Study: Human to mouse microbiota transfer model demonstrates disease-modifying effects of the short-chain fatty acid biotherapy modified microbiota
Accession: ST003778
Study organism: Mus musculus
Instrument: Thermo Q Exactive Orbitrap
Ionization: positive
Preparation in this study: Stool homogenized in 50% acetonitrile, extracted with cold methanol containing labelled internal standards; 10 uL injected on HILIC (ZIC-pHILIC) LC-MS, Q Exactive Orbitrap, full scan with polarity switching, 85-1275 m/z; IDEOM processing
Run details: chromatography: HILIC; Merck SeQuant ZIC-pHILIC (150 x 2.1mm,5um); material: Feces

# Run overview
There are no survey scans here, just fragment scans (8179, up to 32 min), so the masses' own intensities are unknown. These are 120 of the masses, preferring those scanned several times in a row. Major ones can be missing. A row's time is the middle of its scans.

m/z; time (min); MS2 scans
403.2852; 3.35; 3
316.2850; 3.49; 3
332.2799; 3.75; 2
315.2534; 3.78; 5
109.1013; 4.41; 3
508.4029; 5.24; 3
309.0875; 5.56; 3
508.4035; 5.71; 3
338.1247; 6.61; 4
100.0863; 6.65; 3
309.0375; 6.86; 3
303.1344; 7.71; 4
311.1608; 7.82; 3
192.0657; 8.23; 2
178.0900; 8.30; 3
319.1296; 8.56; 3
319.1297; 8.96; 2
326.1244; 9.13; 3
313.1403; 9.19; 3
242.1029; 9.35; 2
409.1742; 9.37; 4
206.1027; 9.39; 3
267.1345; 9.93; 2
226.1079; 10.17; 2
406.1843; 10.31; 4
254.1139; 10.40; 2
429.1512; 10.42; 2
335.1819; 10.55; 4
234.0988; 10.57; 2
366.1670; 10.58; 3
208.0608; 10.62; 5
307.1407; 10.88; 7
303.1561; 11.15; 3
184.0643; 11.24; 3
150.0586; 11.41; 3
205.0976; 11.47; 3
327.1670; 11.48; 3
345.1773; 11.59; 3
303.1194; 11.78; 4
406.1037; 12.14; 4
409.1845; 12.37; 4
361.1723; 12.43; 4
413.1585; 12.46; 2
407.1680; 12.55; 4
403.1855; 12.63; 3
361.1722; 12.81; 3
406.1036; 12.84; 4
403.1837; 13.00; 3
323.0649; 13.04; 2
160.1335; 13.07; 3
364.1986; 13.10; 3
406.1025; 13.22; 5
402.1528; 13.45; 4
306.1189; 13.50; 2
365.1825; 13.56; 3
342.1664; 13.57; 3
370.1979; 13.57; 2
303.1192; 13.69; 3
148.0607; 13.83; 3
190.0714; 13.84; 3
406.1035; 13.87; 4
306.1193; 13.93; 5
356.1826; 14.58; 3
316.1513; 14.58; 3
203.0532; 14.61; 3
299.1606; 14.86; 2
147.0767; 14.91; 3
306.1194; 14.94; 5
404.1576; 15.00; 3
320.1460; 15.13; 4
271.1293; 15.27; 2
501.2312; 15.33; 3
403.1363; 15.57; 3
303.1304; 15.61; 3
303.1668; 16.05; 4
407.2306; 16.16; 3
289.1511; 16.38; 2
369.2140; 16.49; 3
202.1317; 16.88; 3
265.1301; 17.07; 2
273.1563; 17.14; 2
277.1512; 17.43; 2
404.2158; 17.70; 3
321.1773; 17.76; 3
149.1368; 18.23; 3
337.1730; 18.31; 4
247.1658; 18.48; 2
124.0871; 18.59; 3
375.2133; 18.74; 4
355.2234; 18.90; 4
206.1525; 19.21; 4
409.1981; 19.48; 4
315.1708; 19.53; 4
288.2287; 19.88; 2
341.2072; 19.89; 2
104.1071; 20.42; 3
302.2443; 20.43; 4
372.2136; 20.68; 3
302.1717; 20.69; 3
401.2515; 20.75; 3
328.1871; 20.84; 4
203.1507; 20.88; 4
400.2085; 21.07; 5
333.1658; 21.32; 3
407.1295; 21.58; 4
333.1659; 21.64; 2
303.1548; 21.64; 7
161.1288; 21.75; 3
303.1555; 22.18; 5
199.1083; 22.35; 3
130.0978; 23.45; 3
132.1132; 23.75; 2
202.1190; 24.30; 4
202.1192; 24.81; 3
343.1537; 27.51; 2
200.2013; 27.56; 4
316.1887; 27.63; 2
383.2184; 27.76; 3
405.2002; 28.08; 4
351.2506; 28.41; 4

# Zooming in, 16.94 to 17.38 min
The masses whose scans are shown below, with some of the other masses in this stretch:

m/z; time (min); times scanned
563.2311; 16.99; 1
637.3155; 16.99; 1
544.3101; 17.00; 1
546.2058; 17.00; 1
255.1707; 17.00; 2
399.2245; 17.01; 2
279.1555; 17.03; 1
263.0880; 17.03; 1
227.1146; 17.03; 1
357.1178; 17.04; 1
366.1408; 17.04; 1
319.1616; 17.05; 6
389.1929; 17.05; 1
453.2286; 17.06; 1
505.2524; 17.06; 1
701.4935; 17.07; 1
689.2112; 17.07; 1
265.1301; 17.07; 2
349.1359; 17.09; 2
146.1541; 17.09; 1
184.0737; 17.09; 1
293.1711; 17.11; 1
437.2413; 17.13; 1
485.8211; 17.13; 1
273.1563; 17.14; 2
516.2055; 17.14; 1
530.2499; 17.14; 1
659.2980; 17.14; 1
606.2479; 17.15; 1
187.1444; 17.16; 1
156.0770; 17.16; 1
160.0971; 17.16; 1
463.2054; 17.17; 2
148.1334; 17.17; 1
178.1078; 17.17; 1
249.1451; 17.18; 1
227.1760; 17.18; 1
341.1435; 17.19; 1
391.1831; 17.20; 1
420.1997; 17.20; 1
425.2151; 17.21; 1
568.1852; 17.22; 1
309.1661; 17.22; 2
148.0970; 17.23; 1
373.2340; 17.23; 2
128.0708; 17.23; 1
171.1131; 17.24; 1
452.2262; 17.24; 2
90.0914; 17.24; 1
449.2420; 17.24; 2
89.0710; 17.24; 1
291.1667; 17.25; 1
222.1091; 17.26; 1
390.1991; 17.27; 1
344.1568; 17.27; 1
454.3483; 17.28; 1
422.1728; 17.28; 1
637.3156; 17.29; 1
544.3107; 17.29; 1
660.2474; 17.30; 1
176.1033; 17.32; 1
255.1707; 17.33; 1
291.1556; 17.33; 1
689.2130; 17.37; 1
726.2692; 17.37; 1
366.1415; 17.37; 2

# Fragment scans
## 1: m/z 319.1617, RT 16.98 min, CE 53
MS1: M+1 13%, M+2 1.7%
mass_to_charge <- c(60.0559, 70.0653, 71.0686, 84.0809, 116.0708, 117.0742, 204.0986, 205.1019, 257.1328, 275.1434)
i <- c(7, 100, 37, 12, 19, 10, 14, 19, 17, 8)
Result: Ion formula probably C12H23N4O6+. Estimated probability 0.63.
Peak formulas, by exact mass:
70.0653: C4H8N+
84.0809: C5H10N+
116.0708: C5H10NO2+
204.0986: C7H14N3O4+
Candidates for C12H22N4O6 [M+H]+, with the chance of each:
Imidazolone A, NC(CCCN=C1NC(=O)C(CC(O)C(O)CO)N1)C(=O)O 17%
NC1=NC(CC(O)C(O)CO)C(=O)N1CCCC(N)C(=O)O 4%
CC1(O)NC(=NCCCC(N)C(=O)O)NC(C)(C(=O)O)C1O 4%
something else 75%

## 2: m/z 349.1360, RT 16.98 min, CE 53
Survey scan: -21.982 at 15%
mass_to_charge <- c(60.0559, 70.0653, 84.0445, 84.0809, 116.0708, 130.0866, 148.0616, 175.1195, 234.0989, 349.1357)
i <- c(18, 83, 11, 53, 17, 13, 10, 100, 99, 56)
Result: By mass alone: 148.0616 C6H6N5+, 130.0866 C6H12NO2+, 116.0708 C5H10NO2+, 84.0809 C5H10N+, 84.0445 C4H6NO+, 70.0653 C4H8N+.

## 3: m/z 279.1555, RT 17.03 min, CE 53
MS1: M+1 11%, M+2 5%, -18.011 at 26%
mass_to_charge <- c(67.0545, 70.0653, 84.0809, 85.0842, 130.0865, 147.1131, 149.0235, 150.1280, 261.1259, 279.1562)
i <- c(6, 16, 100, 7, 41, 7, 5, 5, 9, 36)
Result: Likely formula C11H22N2O6 ([M+H]+, ion C11H23N2O6+). Estimated probability 0.99.
Peak formulas, by exact mass:
67.0545: C5H7+
70.0653: C4H8N+
84.0809: C5H10N+
130.0865: C6H12NO2+
147.1131: C6H15N2O2+
149.0235: C8H5O3+
150.1280: C10H16N+
279.1562: precursor
Candidates for C11H22N2O6 [M+H]+, with the chance of each:
NCCCCC(NC1OC(CO)C(O)C1O)C(=O)O 16%
NC(CCCCNCC(=O)C(O)C(O)CO)C(=O)O 6%
something else 78%

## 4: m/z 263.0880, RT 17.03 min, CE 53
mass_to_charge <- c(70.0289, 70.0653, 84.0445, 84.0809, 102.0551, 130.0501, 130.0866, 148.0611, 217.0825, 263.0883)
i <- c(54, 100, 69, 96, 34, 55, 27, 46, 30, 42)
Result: Likely formula C9H14N2O7 ([M+H]+, ion C9H15N2O7+). Estimated probability 0.92.
Peak formulas, by exact mass:
70.0289: C3H4NO+
70.0653: C4H8N+
84.0445: C4H6NO+
84.0809: C5H10N+
102.0551: C4H8NO2+
130.0501: C5H8NO3+
130.0866: C6H12NO2+
148.0611: C5H10NO4+
217.0825: C8H13N2O5+ (CH2O2 lost)
263.0883: precursor
Candidates for C9H14N2O7 [M+H]+, with the chance of each:
beta-Asp-Glu, NC(CC(=O)NC(CCC(=O)O)C(=O)O)C(=O)O 24%
Glutamylaspartate, NC(CCC(=O)NC(CC(=O)O)C(=O)O)C(=O)O 7%
Asp-Glu, NC(CC(=O)O)C(=O)NC(CCC(=O)O)C(=O)O 5%
NC(CCC(=O)O)C(=O)NC(CC(=O)O)C(=O)O 3%
something else 61%

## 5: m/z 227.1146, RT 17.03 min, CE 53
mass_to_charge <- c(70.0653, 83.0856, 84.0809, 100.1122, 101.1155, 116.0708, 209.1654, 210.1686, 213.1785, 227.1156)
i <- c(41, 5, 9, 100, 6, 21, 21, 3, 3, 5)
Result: Tentative formulas, best first: C9H15N4O3+ 0.91. If right, neutral C9H14N4O3, [M+H]+. Assuming C9H15N4O3+: fragment formulas: 116.0708 C5H10NO2+, 100.1122 C6H14N+, 84.0809 C5H10N+, 83.0856 C6H11+, 70.0653 C4H8N+. The spectrum may be mixed.

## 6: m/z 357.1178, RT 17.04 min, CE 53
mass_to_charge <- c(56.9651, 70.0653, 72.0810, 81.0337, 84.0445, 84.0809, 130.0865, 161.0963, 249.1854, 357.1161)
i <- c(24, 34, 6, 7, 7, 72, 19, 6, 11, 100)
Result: Likely formula C12H22N4O6 ([M+K]+, ion C12H22KN4O6+). Another ion of the same compound would help confirm this. Estimated probability 0.73. The spectrum may be mixed.
Peak formulas, by exact mass:
70.0653: C4H8N+
72.0810: C4H10N+
81.0337: C5H5O+
84.0445: C4H6NO+
84.0809: C5H10N+
130.0865: C6H12NO2+
357.1161: precursor

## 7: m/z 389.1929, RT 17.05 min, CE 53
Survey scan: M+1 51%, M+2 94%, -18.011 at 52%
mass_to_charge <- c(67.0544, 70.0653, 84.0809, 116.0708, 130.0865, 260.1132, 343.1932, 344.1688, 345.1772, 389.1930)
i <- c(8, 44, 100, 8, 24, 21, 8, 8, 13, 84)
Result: By mass alone: 130.0865 C6H12NO2+, 116.0708 C5H10NO2+, 84.0809 C5H10N+, 70.0653 C4H8N+, 67.0544 C5H7+.

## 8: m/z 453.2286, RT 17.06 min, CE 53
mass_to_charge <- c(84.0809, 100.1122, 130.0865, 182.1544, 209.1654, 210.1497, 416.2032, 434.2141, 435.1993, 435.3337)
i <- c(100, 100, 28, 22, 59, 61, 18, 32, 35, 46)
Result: Tentative formulas, best first: C28H29N4O2+ 0.19. By mass alone: 130.0865 C6H12NO2+, 100.1122 C6H14N+, 84.0809 C5H10N+. The spectrum may be mixed.

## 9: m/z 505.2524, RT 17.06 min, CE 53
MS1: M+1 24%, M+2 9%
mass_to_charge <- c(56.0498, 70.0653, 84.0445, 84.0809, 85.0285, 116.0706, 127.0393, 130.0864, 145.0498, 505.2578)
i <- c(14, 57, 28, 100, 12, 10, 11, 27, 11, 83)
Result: Tentative formulas, best first: C24H38N2NaO8+ 0.22; C21H37N4O10+ 0.09. By mass alone: 145.0498 C6H9O4+, 130.0864 C6H12NO2+, 127.0393 C6H7O3+, 116.0706 C5H10NO2+, 85.0285 C4H5O2+, 84.0809 C5H10N+, 84.0445 C4H6NO+, 70.0653 C4H8N+, 56.0498 C3H6N+.

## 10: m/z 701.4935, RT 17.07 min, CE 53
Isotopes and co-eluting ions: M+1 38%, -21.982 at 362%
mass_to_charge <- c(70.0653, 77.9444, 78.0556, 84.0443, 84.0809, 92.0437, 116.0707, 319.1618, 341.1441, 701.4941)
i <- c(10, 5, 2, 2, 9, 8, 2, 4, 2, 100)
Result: By mass alone: 116.0707 C5H10NO2+, 84.0809 C5H10N+, 84.0443 C4H6NO+, 78.0556 C2H8NO2+, 70.0653 C4H8N+.

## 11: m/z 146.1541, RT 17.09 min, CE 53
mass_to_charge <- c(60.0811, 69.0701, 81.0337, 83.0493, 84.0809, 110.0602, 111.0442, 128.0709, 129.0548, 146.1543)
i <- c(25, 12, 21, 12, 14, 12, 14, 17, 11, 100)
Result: Likely formula C8H20NO ([M]+, ion C8H20NO+). The spectrum may be mixed.

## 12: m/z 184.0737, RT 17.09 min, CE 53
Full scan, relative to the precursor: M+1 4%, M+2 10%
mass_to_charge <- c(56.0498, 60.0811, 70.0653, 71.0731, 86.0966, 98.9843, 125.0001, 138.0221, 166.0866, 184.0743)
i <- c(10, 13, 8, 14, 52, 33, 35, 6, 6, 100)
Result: Composition C5H15NO4P+; not identified further. Estimated probability 1.00.
Peak formulas, by exact mass:
56.0498: C3H6N+
60.0811: C3H10N+
70.0653: C4H8N+
86.0966: C5H12N+ (H3PO4 lost)
98.9843: H4O4P+ (C5H11N lost)
125.0001: C2H6O4P+ (C3H9N lost)
184.0743: precursor

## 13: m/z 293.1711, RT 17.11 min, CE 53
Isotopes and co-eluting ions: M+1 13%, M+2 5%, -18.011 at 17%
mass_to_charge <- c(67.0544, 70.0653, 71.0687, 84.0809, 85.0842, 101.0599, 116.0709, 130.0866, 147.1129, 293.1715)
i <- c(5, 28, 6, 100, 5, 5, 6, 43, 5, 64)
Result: Likely formula C12H24N2O6 ([M+H]+, ion C12H25N2O6+). Estimated probability 0.97.
Peak formulas, by exact mass:
67.0544: C5H7+
70.0653: C4H8N+
84.0809: C5H10N+
101.0599: C5H9O2+
116.0709: C5H10NO2+
130.0866: C6H12NO2+
147.1129: C6H15N2O2+
293.1715: precursor

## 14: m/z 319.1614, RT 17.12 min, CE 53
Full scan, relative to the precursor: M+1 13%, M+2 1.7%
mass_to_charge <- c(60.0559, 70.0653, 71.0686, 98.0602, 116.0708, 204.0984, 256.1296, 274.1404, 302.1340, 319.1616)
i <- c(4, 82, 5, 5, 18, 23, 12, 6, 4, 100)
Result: Composition C12H23N4O6+; not identified further. Estimated probability 0.99.
Peak formulas, by exact mass:
70.0653: C4H8N+
98.0602: C5H8NO+
116.0708: C5H10NO2+
204.0984: C7H14N3O4+
256.1296: C11H18N3O4+ (CH5NO2 lost)
274.1404: C11H20N3O5+ (CH3NO lost)
319.1616: precursor

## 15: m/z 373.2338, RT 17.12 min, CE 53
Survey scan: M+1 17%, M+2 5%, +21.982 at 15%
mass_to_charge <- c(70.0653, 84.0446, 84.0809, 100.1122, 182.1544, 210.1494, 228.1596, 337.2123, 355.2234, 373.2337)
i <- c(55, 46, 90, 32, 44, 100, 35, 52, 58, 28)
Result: Likely formula C18H32N2O6 ([M+H]+, ion C18H33N2O6+). Estimated probability 0.79.
Peak formulas, by exact mass:
70.0653: C4H8N+
84.0446: C4H6NO+
84.0809: C5H10N+
100.1122: C6H14N+
182.1544: C11H20NO+
210.1494: C12H20NO2+
228.1596: C12H22NO3+
337.2123: C18H29N2O4+ (2 H2O lost)
355.2234: C18H31N2O5+ (H2O lost)
373.2337: precursor
Candidates for C18H32N2O6 [M+H]+, with the chance of each:
O=C(O)CCCCC(=O)NCCCCCCNC(=O)CCCCC(=O)O 26%
something else 74%

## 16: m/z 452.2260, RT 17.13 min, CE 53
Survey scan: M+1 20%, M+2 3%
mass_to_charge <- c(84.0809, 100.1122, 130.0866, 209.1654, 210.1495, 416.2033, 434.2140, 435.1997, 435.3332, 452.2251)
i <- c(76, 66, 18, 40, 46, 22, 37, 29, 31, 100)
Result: Tentative formulas, best first: C18H34N3O10+ 0.40; C19H38N3O5S2+ 0.19. Precursor loses NH3 to 435.1997. By mass alone: 130.0866 C6H12NO2+, 100.1122 C6H14N+, 84.0809 C5H10N+.

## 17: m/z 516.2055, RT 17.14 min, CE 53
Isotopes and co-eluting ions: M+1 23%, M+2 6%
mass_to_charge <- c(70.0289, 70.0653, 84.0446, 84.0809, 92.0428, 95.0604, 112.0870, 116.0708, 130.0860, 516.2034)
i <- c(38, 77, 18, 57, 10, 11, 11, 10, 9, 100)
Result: Tentative formulas, best first: C19H30N7O10+ 0.39; C18H34N3O14+ 0.34. By mass alone: 130.0860 C6H12NO2+, 116.0708 C5H10NO2+, 112.0870 C5H10N3+, 95.0604 C5H7N2+, 84.0809 C5H10N+, 84.0446 C4H6NO+, 70.0653 C4H8N+, 70.0289 C3H4NO+.

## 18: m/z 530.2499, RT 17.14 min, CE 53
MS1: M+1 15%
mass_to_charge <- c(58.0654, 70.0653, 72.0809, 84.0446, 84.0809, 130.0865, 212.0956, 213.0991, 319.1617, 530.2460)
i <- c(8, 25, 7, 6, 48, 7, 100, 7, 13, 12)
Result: By mass alone: 130.0865 C6H12NO2+, 84.0809 C5H10N+, 84.0446 C4H6NO+, 72.0809 C4H10N+, 70.0653 C4H8N+, 58.0654 C3H8N+.

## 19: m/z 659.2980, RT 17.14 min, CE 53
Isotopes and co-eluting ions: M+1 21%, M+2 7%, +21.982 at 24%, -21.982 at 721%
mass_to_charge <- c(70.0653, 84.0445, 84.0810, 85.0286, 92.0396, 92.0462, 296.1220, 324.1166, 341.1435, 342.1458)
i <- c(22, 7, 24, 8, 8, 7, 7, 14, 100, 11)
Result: By mass alone: 85.0286 C4H5O2+, 84.0810 C5H10N+, 84.0445 C4H6NO+, 70.0653 C4H8N+.

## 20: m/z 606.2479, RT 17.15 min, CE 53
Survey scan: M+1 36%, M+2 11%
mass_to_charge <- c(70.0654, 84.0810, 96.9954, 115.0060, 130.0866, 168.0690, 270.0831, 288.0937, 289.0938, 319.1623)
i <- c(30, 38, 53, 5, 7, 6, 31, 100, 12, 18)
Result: By mass alone: 130.0866 C6H12NO2+, 84.0810 C5H10N+, 70.0654 C4H8N+.

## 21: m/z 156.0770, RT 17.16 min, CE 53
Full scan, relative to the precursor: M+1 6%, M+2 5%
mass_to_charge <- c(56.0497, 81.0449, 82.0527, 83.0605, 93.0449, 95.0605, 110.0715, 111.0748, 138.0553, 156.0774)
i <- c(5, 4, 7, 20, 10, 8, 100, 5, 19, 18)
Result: Formula C6H9N3O2, ion [M+H]+. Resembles histidine (c1nc[nH]c1CC(N)C(=O)O) but not peak for peak; possibly an isomer.
Peak formulas, by exact mass:
56.0497: C3H6N+
81.0449: C4H5N2+ (C2H5NO2 lost)
83.0605: C4H7N2+ (C2H3NO2 lost)
93.0449: C5H5N2+ (CH5NO2 lost)
95.0605: C5H7N2+ (CH3NO2 lost)
110.0715: C5H8N3+ (CH2O2 lost)
156.0774: precursor

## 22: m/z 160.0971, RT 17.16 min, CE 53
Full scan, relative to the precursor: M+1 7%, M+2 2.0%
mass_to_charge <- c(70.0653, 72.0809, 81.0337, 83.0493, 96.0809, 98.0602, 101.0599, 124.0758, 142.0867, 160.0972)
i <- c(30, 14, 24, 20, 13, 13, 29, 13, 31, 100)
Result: Composition C7H14NO3+; not identified further. Estimated probability 0.96.
Peak formulas, by exact mass:
70.0653: C4H8N+ (C3H6O3 lost)
72.0809: C4H10N+ (C3H4O3 lost)
81.0337: C5H5O+
83.0493: C5H7O+ (C2H7NO2 lost)
96.0809: C6H10N+ (CH2O2 + H2O lost)
98.0602: C5H8NO+ (C2H6O2 lost)
101.0599: C5H9O2+ (C2H5NO lost)
124.0758: C7H10NO+ (2 H2O lost)
142.0867: C7H12NO2+ (H2O lost)
160.0972: precursor

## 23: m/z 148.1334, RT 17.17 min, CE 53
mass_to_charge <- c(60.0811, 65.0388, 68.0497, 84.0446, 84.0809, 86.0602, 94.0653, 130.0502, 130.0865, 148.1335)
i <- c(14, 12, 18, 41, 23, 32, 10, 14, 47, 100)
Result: Ion formula probably C7H18NO2+. The spectrum may be mixed.

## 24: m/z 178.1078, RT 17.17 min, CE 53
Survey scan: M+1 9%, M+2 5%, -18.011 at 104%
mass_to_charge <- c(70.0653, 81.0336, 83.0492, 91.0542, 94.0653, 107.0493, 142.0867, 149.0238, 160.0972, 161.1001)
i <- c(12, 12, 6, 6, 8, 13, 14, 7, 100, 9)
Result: Likely formula C7H15NO4 ([M+H]+, ion C7H16NO4+). Estimated probability 0.99. Class: Organooxygen compounds.
Peak formulas, by exact mass:
70.0653: C4H8N+
81.0336: C5H5O+
83.0492: C5H7O+
94.0653: C6H8N+
107.0493: C7H7O+
142.0867: C7H12NO2+ (2 H2O lost)
160.0972: C7H14NO3+ (H2O lost)

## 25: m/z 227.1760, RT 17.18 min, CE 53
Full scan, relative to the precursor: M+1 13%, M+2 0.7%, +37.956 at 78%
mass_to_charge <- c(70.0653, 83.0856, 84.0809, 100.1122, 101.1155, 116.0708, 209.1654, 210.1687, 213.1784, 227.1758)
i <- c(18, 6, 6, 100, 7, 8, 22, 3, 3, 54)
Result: Composition C12H23N2O2+; not identified further. Estimated probability 0.99.
Peak formulas, by exact mass:
70.0653: C4H8N+
83.0856: C6H11+
84.0809: C5H10N+
100.1122: C6H14N+
116.0708: C5H10NO2+
209.1654: C12H21N2O+ (H2O lost)
227.1758: precursor

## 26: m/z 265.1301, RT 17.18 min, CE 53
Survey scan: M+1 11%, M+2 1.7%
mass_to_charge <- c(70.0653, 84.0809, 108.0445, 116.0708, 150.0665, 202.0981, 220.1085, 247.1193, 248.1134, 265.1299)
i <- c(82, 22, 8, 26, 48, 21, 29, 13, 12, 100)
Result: Likely formula C12H16N4O3 ([M+H]+, ion C12H17N4O3+). Estimated probability 0.99. Class: Carboxylic acids and derivatives.
Peak formulas, by exact mass:
70.0653: C4H8N+
84.0809: C5H10N+
108.0445: C6H6NO+
116.0708: C5H10NO2+
150.0665: C7H8N3O+
202.0981: C11H12N3O+ (CH5NO2 lost)
220.1085: C11H14N3O2+ (CH3NO lost)
247.1193: C12H15N4O2+ (H2O lost)
265.1299: precursor
Candidates for C12H16N4O3 [M+H]+, with the chance of each:
NC(CCCNc1nc2ccc(O)cc2[nH]1)C(=O)O (in silico) 18%
something else 82%

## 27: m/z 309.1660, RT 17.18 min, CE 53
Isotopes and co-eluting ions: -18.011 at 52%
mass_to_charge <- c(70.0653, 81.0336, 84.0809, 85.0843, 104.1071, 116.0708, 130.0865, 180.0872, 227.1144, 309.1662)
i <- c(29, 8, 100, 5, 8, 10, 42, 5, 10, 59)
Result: Likely formula C12H24N2O7 ([M+H]+, ion C12H25N2O7+). Estimated probability 0.96.
Peak formulas, by exact mass:
70.0653: C4H8N+
81.0336: C5H5O+
84.0809: C5H10N+
104.1071: C5H14NO+
116.0708: C5H10NO2+
130.0865: C6H12NO2+
180.0872: C6H14NO5+
309.1662: precursor
Candidates for C12H24N2O7 [M+H]+, with the chance of each:
fructosyl-lysine, NC(CCCCNCC(=O)C(O)C(O)C(O)CO)C(=O)O 27%
NCCCCC(NCC1(O)OC(CO)C(O)C1O)C(=O)O 7%
NC(CCCCNCC1(O)OCC(O)C(O)C1O)C(=O)O 5%
NCCCCC(NCC(=O)C(O)C(O)C(O)CO)C(=O)O 5%
NCCCCC(NCC1(O)OCC(O)C(O)C1O)C(=O)O 4%
something else 52%

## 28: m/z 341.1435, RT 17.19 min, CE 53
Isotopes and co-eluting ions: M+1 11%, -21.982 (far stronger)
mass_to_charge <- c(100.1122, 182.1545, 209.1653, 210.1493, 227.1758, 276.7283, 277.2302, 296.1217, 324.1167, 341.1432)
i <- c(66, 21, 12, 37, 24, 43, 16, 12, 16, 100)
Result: Likely formula C12H22N4O6 ([M+Na]+, ion C12H22N4NaO6+). Another ion of the same compound would help confirm this. Estimated probability 0.76.
Peak formulas, by exact mass:
100.1122: C6H14N+
182.1545: C11H20NO+
296.1217: C11H19N3NaO5+ (CH3NO lost)
324.1167: C12H19N3NaO6+ (NH3 lost)
341.1432: precursor

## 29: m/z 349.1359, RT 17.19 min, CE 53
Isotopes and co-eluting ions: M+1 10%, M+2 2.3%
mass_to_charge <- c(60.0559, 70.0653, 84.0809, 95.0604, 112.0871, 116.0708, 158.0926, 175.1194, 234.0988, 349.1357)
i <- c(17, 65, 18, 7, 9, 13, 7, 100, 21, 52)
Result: Likely formula C12H20N4O8 ([M+H]+, ion C12H21N4O8+). Estimated probability 0.97. Class: Carboxylic acids and derivatives.
Peak formulas, by exact mass:
70.0653: C4H8N+
84.0809: C5H10N+
95.0604: C5H7N2+
112.0871: C5H10N3+
116.0708: C5H10NO2+
158.0926: C6H12N3O2+
175.1194: C6H15N4O2+
349.1357: precursor
Candidates for C12H20N4O8 [M+H]+, with the chance of each:
N=C(N)NCCCC(NC(=O)C(O)(CC(=O)O)CC(=O)O)C(=O)O 11%
NC(N)=NCCCC(N)C(=O)OC(=O)CC(O)(CC(=O)O)C(=O)O 4%
N2-(2-Carboxymethyl-2-hydroxysuccinoyl)arginine, COC(=O)C(O)(CC(=O)O)C(=O)NC(CCCNC(=N)N)C(=O)O 3%
something else 82%

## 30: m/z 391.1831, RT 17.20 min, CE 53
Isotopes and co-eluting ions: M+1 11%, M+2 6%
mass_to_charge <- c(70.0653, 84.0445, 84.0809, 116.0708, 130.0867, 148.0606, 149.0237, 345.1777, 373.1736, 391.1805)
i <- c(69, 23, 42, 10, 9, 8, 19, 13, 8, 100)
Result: Tentative formulas, best first: C15H27N4O8+ 0.82. If right, neutral C15H26N4O8, [M+H]+. Assuming C15H27N4O8+: assigned ions: 373.1736 C15H25N4O7+, 345.1777 C14H25N4O6+, 149.0237 C8H5O3+, 148.0606 C5H10NO4+, 130.0867 C6H12NO2+, 116.0708 C5H10NO2+, 84.0809 C5H10N+, 84.0445 C4H6NO+, 70.0653 C4H8N+. Precursor loses H2O to 373.1736, CH2O2 to 345.1777.

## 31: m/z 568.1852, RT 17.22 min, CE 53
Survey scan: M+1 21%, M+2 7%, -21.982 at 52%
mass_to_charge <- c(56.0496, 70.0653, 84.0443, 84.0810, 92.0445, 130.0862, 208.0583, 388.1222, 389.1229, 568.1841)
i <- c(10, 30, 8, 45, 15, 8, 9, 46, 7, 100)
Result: Likely formula C20H35NO16 ([M+Na]+, ion C20H35NNaO16+). Estimated probability 0.98. Class: Organooxygen compounds.
Peak formulas, by exact mass:
56.0496: C3H6N+
70.0653: C4H8N+
84.0443: C4H6NO+
84.0810: C5H10N+
130.0862: C6H12NO2+
208.0583: C8H11NNaO4+
388.1222: C14H23NNaO10+
568.1841: precursor

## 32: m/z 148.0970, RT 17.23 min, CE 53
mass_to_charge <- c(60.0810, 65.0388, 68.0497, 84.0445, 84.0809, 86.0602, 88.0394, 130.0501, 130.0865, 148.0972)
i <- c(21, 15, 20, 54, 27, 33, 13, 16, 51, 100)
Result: Composition C6H14NO3+; not identified further. Estimated probability 1.00.
Peak formulas, by exact mass:
60.0810: C3H10N+ (C3H4O3 lost)
65.0388: C5H5+
68.0497: C4H6N+
84.0445: C4H6NO+
84.0809: C5H10N+ (CH2O2 + H2O lost)
86.0602: C4H8NO+ (C2H6O2 lost)
88.0394: C3H6NO2+ (C3H8O lost)
130.0865: C6H12NO2+ (H2O lost)
148.0972: precursor

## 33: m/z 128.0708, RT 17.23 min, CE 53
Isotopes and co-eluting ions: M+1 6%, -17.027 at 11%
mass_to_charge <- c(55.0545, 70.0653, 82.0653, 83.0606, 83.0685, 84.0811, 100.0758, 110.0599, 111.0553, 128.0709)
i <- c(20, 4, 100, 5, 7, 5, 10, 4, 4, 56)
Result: Composition C6H10NO2+; not identified further. Estimated probability 1.00.
Peak formulas, by exact mass:
55.0545: C4H7+ (C2H3NO2 lost)
82.0653: C5H8N+ (CH2O2 lost)
84.0811: C5H10N+ (CO2 lost)
100.0758: C5H10NO+ (CO lost)
128.0709: precursor

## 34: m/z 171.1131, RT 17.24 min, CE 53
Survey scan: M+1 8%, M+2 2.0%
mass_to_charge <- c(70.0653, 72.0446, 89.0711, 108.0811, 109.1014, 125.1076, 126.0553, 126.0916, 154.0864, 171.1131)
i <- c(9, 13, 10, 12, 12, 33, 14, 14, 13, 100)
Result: Composition C8H15N2O2+; not identified further. Estimated probability 0.99.
Peak formulas, by exact mass:
70.0653: C4H8N+
72.0446: C3H6NO+ (C5H9NO lost)
89.0711: C3H9N2O+ (C5H6O lost)
108.0811: C7H10N+ (CH5NO2 lost)
125.1076: C7H13N2+ (CH2O2 lost)
126.0553: C6H8NO2+ (C2H7N lost)
126.0916: C7H12NO+ (CH3NO lost)
154.0864: C8H12NO2+ (NH3 lost)
171.1131: precursor

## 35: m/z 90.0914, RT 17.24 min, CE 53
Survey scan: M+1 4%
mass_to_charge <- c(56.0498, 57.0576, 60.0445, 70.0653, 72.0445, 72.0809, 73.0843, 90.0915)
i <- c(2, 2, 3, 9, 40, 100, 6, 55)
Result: Tentatively Dimethylethanolamine, CN(C)CCO or a related isomer (C4H11NO, [M+H]+). Estimated probability 0.52. Class: Organonitrogen compounds.
Peak formulas, by exact mass:
72.0809: C4H10N+ (H2O lost)
90.0915: precursor
Candidates for C4H11NO [M+H]+, with the chance of each:
Dimethylethanolamine, CN(C)CCO 44%
something else 56%

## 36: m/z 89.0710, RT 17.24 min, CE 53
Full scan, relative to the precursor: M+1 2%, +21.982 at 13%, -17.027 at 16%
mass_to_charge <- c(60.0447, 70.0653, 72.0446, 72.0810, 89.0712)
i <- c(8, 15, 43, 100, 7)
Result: Likely formula C3H8N2O ([M+H]+, ion C3H9N2O+). Much of the strong signal is not assigned to this ion.

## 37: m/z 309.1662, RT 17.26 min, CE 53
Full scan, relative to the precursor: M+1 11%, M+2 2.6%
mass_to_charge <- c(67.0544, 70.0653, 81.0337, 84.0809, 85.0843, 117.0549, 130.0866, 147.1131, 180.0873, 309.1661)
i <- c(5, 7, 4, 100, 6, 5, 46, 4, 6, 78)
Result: Likely formula C12H24N2O7 ([M+H]+, ion C12H25N2O7+). Estimated probability 0.97.
Peak formulas, by exact mass:
67.0544: C5H7+
70.0653: C4H8N+
81.0337: C5H5O+
84.0809: C5H10N+
117.0549: C5H9O3+
130.0866: C6H12NO2+
180.0873: C6H14NO5+
309.1661: precursor

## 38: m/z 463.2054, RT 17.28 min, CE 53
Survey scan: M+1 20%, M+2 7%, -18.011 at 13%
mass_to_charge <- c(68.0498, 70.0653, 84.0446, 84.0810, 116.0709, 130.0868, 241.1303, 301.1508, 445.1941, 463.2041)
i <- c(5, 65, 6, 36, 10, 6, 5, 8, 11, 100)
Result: Tentative formulas, best first: C18H31N4O10+ 0.26. Precursor loses H2O to 445.1941. By mass alone: 130.0868 C6H12NO2+, 116.0709 C5H10NO2+, 84.0810 C5H10N+, 84.0446 C4H6NO+, 70.0653 C4H8N+, 68.0498 C4H6N+.

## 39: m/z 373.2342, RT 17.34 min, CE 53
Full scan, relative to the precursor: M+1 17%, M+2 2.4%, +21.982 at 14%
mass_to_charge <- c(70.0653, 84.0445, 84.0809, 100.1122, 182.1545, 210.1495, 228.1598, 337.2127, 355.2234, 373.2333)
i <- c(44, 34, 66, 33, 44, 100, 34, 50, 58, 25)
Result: Likely formula C18H32N2O6 ([M+H]+, ion C18H33N2O6+). Estimated probability 0.80.
Peak formulas, by exact mass:
70.0653: C4H8N+
84.0445: C4H6NO+
84.0809: C5H10N+
100.1122: C6H14N+
182.1545: C11H20NO+
210.1495: C12H20NO2+
228.1598: C12H22NO3+
337.2127: C18H29N2O4+ (2 H2O lost)
355.2234: C18H31N2O5+ (H2O lost)
373.2333: precursor
Candidates for C18H32N2O6 [M+H]+, with the chance of each:
O=C(O)CCCCC(=O)NCCCCCCNC(=O)CCCCC(=O)O 26%
something else 74%

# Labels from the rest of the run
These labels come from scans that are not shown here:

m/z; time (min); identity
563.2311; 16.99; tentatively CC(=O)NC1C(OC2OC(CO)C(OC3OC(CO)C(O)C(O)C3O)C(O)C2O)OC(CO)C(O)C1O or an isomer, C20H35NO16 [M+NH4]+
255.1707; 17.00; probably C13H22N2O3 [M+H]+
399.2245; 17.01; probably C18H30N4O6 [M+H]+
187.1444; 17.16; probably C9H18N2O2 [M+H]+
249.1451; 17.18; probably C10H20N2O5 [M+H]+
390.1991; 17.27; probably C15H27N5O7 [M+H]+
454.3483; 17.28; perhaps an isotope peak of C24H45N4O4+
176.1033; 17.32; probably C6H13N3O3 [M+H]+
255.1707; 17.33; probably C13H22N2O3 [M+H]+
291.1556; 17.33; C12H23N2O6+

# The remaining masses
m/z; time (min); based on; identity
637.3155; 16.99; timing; probably [2M+H]+ of the molecule that gives 357.1178 (C12H22N4O6)
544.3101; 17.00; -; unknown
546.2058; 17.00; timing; probably [M+H]+ of the molecule that gives 563.2311 (C20H35NO16)
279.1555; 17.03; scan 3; probably C11H22N2O6 [M+H]+
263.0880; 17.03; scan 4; probably C9H14N2O7 [M+H]+
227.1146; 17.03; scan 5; unknown
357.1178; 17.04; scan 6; probably C12H22N4O6 [M+K]+ (the spectrum may be mixed)
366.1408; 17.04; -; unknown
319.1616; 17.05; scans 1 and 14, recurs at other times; tentatively C12H23N4O6+ (perhaps background, or a peak's tail)
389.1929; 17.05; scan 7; unknown
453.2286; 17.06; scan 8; unknown
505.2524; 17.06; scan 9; unknown
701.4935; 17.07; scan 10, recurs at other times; unknown (perhaps background, or a peak's tail)
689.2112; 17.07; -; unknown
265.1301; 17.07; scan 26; probably C12H16N4O3 [M+H]+
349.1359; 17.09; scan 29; probably C12H20N4O8 [M+H]+
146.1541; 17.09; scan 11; probably C8H20NO [M]+ (the spectrum may be mixed)
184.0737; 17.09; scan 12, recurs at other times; C5H15NO4P+ (perhaps background, or a peak's tail)
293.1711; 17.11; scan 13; probably C12H24N2O6 [M+H]+
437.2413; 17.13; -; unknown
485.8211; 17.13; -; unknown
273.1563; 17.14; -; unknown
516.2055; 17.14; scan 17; unknown
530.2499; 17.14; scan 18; unknown
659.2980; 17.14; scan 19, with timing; probably [2M+Na]+ of the molecule that gives 341.1435 (C12H22N4O6)
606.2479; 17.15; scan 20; unknown
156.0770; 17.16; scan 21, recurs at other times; tentatively histidine or an isomer, C6H9N3O2 [M+H]+ (perhaps background, or a peak's tail)
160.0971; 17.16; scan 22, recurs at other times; C7H14NO3+ (perhaps background, or a peak's tail)
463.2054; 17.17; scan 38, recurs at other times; unknown (perhaps background, or a peak's tail)
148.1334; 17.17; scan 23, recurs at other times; tentatively C7H18NO2+ (the spectrum may be mixed) (perhaps background, or a peak's tail)
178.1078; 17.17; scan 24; probably C7H15NO4 [M+H]+
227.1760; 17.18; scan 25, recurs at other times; C12H23N2O2+ (perhaps background, or a peak's tail)
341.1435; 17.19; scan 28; probably C12H22N4O6 [M+Na]+
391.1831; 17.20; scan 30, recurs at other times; unknown (perhaps background, or a peak's tail)
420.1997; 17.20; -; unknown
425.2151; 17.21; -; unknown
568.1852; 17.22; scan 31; probably C20H35NO16 [M+Na]+
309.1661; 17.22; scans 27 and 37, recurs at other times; probably C12H24N2O7 [M+H]+ (perhaps background, or a peak's tail)
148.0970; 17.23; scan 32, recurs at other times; C6H14NO3+ (perhaps background, or a peak's tail)
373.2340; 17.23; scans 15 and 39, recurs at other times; probably C18H32N2O6 [M+H]+ (perhaps background, or a peak's tail)
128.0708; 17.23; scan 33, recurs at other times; C6H10NO2+ (perhaps background, or a peak's tail)
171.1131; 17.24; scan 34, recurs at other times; C8H15N2O2+ (perhaps background, or a peak's tail)
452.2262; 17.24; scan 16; unknown
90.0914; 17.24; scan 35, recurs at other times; tentatively Dimethylethanolamine or an isomer, C4H11NO [M+H]+ (perhaps background, or a peak's tail)
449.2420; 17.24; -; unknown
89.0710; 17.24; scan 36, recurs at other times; probably C3H8N2O [M+H]+ (the spectrum may be mixed) (perhaps background, or a peak's tail)
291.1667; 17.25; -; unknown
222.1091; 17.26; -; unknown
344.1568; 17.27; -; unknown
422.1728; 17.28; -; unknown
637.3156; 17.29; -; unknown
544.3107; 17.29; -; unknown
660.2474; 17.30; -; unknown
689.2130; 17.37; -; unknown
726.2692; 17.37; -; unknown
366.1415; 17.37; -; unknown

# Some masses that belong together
- At 16.99 min, 2 masses probably come from one molecule, tentatively CC(=O)NC1C(OC2OC(CO)C(OC3OC(CO)C(O)C(O)C3O)C(O)C2O)OC(CO)C(O)C1O or an isomer (C20H35NO16): 563.2311 [M+NH4]+ and 546.2058 [M+H]+.
- At 17.04 min, 2 masses probably come from one molecule, C12H22N4O6: 357.1178 [M+K]+ and 637.3155 [2M+H]+.
- At 17.19 min, 2 masses probably come from one molecule, C12H22N4O6: 341.1435 [M+Na]+ and 659.2980 [2M+Na]+.